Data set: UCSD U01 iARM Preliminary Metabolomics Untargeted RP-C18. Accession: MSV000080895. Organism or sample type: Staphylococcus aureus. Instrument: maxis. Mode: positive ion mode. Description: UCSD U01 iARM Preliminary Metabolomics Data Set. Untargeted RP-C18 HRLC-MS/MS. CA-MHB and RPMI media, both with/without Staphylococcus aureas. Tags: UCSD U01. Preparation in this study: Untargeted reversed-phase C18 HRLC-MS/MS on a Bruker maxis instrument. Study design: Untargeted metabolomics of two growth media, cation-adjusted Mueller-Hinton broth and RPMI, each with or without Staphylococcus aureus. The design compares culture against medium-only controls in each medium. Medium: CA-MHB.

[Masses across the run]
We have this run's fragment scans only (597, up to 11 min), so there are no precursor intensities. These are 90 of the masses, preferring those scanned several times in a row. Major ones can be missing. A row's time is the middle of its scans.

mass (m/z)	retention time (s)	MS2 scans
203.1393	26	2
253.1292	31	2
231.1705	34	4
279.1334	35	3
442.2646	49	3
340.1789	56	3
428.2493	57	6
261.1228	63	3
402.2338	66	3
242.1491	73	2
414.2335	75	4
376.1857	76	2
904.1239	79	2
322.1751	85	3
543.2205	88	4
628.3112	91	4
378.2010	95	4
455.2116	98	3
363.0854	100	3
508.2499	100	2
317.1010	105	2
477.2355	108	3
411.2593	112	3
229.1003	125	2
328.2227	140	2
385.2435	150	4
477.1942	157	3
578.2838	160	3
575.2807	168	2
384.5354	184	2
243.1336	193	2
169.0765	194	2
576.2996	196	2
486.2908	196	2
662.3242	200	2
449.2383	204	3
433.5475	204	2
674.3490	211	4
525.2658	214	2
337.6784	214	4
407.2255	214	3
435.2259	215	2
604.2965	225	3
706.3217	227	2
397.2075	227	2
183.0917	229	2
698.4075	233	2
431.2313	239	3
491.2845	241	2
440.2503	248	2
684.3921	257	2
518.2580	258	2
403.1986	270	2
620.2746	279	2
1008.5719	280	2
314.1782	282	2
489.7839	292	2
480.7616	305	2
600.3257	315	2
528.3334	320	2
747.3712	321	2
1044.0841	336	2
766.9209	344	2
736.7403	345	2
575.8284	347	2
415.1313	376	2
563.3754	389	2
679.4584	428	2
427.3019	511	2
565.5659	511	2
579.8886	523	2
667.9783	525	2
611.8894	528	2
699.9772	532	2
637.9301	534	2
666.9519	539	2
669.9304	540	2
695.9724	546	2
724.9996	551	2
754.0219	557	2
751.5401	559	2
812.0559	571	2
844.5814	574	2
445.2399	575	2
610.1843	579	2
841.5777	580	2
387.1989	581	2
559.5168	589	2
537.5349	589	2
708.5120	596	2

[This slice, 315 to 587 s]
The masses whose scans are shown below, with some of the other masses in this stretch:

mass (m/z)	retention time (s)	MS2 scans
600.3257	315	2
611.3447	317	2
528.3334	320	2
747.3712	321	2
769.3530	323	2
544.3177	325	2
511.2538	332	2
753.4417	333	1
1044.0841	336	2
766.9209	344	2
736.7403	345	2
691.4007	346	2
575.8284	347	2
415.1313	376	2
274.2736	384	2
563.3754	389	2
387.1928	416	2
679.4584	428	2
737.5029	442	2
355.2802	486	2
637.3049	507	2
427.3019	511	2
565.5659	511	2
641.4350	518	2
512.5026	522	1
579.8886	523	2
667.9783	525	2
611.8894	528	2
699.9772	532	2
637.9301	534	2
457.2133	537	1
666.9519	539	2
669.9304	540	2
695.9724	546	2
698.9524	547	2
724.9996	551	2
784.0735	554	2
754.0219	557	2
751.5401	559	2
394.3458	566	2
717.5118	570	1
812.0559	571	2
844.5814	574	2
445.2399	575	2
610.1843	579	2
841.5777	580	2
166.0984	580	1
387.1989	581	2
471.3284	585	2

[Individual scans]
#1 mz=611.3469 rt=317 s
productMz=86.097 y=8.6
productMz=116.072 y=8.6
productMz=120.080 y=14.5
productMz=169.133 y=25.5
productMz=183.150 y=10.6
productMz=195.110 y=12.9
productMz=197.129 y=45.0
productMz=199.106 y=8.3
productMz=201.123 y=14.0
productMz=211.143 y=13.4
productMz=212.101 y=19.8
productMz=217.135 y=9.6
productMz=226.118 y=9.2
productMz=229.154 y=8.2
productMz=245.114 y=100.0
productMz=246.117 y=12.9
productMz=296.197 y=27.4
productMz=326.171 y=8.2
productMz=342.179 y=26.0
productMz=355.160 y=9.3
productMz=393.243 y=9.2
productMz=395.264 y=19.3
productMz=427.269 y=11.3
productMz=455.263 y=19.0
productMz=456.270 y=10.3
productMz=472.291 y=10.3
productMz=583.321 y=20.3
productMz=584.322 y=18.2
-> Mass differences fit C2H4 to 583.321. Small ions: 116.072 C5H10NO2+, 86.097 C5H12N+.

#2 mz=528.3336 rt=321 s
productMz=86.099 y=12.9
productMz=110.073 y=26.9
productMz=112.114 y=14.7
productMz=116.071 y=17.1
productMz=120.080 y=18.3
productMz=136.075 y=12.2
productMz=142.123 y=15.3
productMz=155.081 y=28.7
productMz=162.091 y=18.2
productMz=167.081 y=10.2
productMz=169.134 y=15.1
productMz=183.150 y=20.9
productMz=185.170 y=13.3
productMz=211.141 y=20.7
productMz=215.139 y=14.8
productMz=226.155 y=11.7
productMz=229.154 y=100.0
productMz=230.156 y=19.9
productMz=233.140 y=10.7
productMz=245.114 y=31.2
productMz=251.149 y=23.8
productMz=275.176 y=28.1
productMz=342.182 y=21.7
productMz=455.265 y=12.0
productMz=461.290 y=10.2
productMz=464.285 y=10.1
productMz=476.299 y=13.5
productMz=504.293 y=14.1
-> Small ions: 116.071 C5H10NO2+, 112.114 C7H14N+.

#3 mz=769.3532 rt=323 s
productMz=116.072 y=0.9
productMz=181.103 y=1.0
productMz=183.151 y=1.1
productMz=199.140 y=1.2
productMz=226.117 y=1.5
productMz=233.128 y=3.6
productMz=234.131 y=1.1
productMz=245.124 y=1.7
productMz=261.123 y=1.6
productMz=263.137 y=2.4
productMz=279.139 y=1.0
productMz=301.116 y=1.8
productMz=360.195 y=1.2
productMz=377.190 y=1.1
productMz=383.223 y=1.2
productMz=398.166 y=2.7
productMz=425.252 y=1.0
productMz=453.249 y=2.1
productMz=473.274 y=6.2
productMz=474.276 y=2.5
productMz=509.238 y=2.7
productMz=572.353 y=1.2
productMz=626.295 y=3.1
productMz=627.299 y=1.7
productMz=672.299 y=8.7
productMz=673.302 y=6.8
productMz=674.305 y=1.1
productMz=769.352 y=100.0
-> Likely formula C39H50N6O9 ([M+Na]+, ion C39H50N6NaO9+). This ion alone may not settle the call.
Peaks: m/z 116.072 C5H10NO2+; m/z 181.103 C14H13+; m/z 183.151 C10H19N2O+; m/z 769.352 precursor

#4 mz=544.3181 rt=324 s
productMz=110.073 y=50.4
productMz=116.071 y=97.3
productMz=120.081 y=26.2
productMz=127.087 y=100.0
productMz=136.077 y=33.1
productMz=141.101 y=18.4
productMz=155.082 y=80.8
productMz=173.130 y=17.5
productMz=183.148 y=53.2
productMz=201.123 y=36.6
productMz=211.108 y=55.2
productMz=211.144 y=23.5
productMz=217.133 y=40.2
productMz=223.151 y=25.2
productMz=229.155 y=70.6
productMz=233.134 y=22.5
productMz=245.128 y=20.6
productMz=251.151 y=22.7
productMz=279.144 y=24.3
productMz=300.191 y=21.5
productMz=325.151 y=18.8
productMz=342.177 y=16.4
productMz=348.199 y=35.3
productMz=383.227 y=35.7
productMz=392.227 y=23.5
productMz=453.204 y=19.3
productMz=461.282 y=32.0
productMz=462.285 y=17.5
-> Small ions: 116.071 C5H10NO2+.

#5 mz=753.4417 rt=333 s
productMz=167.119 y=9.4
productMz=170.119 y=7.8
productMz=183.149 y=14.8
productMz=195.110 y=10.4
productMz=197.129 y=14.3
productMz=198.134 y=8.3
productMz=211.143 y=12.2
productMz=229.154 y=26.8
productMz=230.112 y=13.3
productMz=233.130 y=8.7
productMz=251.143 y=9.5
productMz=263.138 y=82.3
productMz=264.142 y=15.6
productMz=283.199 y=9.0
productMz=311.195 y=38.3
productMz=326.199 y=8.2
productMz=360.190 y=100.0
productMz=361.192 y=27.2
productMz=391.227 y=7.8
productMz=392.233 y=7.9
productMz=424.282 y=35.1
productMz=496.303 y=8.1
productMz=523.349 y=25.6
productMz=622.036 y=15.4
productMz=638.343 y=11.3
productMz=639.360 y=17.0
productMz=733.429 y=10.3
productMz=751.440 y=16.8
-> Ion formula probably C35H61N8O10+. The call may need more than this one scan.
Peaks: m/z 167.119 C9H15N2O+; m/z 170.119 C9H16NO2+; m/z 183.149 C10H19N2O+; m/z 197.129 C10H17N2O2+; m/z 233.130 C13H17N2O2+; m/z 251.143 C18H19O+; m/z 638.343 C30H48N5O10+

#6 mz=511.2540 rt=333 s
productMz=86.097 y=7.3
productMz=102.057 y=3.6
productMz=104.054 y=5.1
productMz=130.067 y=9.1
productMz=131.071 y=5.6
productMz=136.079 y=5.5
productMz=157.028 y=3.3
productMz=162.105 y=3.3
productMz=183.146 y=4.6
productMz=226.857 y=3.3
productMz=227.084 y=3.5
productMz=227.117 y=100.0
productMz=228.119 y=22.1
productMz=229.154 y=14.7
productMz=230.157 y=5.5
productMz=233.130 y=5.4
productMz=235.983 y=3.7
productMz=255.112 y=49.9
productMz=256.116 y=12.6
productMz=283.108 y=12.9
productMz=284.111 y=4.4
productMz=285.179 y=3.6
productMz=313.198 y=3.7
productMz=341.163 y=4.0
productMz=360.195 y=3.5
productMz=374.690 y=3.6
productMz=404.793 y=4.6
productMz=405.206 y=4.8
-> Likely formula C27H34N4O6 ([M+H]+, ion C27H35N4O6+). A better scan would help confirm this.
Peaks: m/z 86.097 C5H12N+; m/z 130.067 C9H8N+; m/z 131.071 C6H11O3+; m/z 229.154 C11H21N2O3+; m/z 233.130 C13H17N2O2+

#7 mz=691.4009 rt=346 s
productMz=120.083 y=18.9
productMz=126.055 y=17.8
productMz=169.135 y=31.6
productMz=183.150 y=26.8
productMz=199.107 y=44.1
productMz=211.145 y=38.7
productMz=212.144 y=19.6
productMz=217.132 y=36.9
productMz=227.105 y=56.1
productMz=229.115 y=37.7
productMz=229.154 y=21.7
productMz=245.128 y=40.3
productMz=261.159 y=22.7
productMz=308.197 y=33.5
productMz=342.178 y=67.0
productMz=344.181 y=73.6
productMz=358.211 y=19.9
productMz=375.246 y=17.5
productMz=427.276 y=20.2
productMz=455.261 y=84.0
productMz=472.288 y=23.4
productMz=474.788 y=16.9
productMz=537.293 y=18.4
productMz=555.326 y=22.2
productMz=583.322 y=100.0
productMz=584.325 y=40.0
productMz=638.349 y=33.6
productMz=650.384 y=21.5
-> Not annotated.

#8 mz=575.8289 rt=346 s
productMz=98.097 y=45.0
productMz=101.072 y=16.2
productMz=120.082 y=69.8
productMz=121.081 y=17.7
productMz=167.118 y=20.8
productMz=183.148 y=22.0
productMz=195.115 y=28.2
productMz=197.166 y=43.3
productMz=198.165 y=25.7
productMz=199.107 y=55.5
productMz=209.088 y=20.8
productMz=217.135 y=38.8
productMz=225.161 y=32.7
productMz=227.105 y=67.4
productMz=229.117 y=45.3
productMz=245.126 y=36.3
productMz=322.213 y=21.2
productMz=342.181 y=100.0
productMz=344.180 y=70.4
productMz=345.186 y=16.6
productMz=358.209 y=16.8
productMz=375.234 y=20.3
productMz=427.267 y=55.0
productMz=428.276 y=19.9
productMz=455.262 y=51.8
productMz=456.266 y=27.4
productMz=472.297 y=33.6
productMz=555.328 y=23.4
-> Small ions: 101.072 C4H9N2O+, 98.097 C6H12N+.

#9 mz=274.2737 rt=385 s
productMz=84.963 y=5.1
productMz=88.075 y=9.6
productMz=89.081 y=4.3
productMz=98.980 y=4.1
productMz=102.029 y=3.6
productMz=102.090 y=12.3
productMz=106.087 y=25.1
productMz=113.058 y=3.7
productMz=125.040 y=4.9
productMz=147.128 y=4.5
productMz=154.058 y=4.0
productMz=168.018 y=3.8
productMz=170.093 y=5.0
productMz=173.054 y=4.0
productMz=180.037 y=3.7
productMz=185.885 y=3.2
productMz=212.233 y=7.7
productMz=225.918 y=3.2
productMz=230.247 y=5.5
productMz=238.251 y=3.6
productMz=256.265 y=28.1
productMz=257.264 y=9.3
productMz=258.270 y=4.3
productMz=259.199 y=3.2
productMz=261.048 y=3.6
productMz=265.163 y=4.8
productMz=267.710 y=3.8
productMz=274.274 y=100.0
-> Ion formula probably C16H36NO2+.

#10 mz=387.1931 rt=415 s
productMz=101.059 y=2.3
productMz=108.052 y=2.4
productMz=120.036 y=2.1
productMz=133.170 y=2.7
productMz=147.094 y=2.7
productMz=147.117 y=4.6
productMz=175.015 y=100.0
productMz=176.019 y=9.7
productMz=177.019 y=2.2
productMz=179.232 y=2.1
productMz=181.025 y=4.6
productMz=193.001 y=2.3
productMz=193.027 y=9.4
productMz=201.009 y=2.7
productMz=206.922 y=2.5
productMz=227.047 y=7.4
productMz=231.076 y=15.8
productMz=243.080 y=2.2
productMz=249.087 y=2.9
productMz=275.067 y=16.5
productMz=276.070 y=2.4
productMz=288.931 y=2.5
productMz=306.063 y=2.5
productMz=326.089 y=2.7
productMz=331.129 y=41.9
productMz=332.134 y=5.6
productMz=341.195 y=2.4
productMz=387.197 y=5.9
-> Ion formula probably C19H32O6P+.
Peaks: m/z 147.117 C11H15+; m/z 175.015 C6H8O4P+; m/z 181.025 C5H10O5P+; m/z 227.047 C10H12O4P+; m/z 231.076 C10H16O4P+; m/z 275.067 C11H16O6P+; m/z 331.129 C15H24O6P+; m/z 387.197 precursor
Possible structures for C19H31O6P [M+H]+ (probability): 18% CC(C)(C)c1ccc(OP2(=O)OCC(CO)(CO)CO2)c(C(C)(C)C)c1 (in silico); 82% none of these

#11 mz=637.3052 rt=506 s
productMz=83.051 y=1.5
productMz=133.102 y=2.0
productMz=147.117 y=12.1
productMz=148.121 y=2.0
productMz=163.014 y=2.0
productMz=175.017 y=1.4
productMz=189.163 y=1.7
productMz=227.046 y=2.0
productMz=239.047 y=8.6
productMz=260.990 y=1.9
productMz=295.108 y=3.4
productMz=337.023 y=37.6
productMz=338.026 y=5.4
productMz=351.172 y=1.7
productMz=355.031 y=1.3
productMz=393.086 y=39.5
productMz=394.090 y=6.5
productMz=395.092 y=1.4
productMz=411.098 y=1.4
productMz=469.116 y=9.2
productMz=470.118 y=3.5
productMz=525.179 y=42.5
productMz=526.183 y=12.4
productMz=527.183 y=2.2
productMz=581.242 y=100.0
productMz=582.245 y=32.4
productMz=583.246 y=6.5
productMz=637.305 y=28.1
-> Ion formula probably C33H51O8P2+.
Peaks: m/z 147.117 C11H15+; m/z 393.086 C15H23O8P2+; m/z 469.116 C21H27O8P2+; m/z 525.179 C25H35O8P2+; m/z 581.242 C29H43O8P2+; m/z 637.305 precursor

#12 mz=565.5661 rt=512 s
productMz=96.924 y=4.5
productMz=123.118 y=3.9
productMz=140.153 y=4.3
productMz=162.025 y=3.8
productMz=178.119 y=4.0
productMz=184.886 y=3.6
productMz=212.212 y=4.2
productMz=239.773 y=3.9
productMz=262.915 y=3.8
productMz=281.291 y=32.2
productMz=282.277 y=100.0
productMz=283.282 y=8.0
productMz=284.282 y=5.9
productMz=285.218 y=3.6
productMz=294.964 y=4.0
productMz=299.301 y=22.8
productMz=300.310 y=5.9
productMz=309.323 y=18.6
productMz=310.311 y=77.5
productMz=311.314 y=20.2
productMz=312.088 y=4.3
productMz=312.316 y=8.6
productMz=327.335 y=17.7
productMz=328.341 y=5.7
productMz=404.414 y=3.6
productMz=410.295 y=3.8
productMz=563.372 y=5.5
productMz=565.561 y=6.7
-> [M+H]+ of C36H72N2O2; probably N-[2-(hexadecanoylamino)ethyl]octadecanamide, CCCCCCCCCCCCCCCCCC(=O)NCCNC(=O)CCCCCCCCCCCCCCC or a near isomer. Likely class: Fatty Acyls. A better scan would help confirm this.
Peaks: m/z 282.277 C18H36NO+; m/z 310.311 C20H40NO+; m/z 327.335 C20H43N2O+

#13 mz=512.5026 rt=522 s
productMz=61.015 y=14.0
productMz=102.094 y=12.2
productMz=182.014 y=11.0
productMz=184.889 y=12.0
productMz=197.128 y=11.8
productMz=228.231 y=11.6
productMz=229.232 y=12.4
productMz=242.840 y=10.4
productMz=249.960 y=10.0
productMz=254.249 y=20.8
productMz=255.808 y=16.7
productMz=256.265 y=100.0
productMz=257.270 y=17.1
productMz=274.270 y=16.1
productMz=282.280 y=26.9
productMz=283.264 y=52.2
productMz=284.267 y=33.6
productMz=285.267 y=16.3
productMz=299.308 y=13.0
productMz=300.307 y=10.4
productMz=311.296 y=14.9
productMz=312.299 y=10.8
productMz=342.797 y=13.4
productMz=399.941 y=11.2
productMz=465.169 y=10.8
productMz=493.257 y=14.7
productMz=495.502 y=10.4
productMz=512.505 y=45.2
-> Ion formula probably C32H66NO3+.
Peaks: m/z 228.231 C14H30NO+; m/z 254.249 C16H32NO+; m/z 256.265 C16H34NO+; m/z 282.280 C18H36NO+; m/z 283.264 C18H35O2+; m/z 311.296 C20H39O2+; m/z 512.505 precursor

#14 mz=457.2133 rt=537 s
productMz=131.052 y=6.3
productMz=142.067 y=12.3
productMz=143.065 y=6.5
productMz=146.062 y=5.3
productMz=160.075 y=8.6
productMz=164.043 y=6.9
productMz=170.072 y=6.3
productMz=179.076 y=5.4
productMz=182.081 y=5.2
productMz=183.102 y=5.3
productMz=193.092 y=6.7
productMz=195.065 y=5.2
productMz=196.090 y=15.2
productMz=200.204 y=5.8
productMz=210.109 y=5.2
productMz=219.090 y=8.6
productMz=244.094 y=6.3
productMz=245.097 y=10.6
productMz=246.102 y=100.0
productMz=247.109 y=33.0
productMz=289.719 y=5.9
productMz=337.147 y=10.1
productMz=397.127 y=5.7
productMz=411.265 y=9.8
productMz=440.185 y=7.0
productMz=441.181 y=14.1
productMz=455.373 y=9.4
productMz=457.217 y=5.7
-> Candidate ion formulas, none certain: C20H33N4O6S+, score 0.09.

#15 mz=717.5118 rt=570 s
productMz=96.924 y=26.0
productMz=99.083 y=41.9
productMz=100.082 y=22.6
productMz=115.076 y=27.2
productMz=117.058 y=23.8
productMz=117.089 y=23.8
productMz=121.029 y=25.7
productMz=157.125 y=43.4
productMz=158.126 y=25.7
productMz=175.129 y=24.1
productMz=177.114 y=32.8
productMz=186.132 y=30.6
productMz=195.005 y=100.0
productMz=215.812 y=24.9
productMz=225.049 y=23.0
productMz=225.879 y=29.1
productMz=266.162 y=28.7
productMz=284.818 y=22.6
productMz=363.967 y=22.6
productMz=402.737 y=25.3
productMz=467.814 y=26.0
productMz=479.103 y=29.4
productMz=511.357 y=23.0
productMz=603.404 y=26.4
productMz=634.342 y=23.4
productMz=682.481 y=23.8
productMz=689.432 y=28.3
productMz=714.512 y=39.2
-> Mass differences fit H2O + NH3 to 682.481. Small ions: 157.125 C9H17O2+.

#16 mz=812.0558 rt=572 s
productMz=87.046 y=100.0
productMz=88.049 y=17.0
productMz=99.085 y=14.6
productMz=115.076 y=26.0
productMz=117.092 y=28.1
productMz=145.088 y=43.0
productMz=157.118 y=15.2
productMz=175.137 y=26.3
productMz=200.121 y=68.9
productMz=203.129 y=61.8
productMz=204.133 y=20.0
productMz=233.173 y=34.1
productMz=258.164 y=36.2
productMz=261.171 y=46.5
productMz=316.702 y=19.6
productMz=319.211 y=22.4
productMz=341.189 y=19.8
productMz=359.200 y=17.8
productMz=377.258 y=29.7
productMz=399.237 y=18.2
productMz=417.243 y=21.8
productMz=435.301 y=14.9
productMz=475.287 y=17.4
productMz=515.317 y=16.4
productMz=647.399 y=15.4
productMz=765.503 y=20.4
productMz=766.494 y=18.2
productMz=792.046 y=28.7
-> Mass differences fit HF to 792.046. Small ions: 87.046 C4H7O2+.

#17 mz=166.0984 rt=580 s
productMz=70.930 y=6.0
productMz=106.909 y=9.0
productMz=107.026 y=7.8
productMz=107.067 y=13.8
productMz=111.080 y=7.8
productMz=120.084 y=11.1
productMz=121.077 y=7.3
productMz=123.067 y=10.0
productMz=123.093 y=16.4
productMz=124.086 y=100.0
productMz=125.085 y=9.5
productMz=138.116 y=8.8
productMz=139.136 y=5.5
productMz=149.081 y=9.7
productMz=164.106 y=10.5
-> Mass differences fit HNCO to 123.093. Small ions: 123.093 C7H11N2+. Candidate ion formulas, none certain: C8H12N3O+, score 0.14.

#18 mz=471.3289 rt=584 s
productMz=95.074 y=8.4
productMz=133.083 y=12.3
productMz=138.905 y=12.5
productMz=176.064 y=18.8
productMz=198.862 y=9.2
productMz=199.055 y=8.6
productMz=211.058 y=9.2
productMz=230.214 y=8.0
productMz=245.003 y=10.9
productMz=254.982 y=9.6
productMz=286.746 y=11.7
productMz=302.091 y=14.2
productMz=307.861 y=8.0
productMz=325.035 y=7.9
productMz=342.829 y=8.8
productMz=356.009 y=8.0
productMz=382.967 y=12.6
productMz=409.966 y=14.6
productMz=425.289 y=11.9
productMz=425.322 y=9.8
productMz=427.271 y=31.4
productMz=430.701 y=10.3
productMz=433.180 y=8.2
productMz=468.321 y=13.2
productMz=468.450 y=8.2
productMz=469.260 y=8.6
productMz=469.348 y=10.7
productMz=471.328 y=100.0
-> Mass differences fit CH2O2 to 425.322, C2H6O to 425.289.

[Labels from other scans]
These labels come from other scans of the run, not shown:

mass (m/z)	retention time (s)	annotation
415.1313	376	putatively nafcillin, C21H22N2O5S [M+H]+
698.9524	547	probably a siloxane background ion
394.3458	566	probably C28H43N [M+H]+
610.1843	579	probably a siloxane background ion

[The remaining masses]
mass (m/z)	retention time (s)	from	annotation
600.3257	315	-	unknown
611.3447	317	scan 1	unknown
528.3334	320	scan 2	unknown
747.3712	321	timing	probably [M+H]+ of the molecule that gives 769.3530 (C39H50N6O9)
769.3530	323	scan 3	probably C39H50N6O9 [M+Na]+
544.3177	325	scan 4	unknown
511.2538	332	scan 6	probably C27H34N4O6 [M+H]+
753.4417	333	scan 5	tentatively C35H61N8O10+
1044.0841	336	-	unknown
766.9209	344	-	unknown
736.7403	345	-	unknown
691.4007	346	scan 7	unknown
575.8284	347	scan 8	unknown
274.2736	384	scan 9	tentatively C16H36NO2+
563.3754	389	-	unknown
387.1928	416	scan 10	tentatively C19H32O6P+
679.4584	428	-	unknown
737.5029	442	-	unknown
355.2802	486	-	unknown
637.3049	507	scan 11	tentatively C33H51O8P2+
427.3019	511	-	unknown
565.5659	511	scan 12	likely N-[2-(hexadecanoylamino)ethyl]octadecanamide or an isomer, C36H72N2O2 [M+H]+, usually a lab contaminant
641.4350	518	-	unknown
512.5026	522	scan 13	tentatively C32H66NO3+
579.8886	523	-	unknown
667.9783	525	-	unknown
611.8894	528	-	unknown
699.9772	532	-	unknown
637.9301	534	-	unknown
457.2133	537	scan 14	unknown
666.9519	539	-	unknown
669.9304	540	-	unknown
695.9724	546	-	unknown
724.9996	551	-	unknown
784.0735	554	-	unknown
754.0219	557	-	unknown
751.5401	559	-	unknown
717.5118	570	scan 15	unknown
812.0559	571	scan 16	unknown
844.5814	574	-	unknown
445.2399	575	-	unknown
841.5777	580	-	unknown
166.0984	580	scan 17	unknown
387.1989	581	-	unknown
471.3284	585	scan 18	unknown

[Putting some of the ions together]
- At 323 s, 2 masses probably come from one molecule, C39H50N6O9: 769.3530 [M+Na]+ and 747.3712 [M+H]+.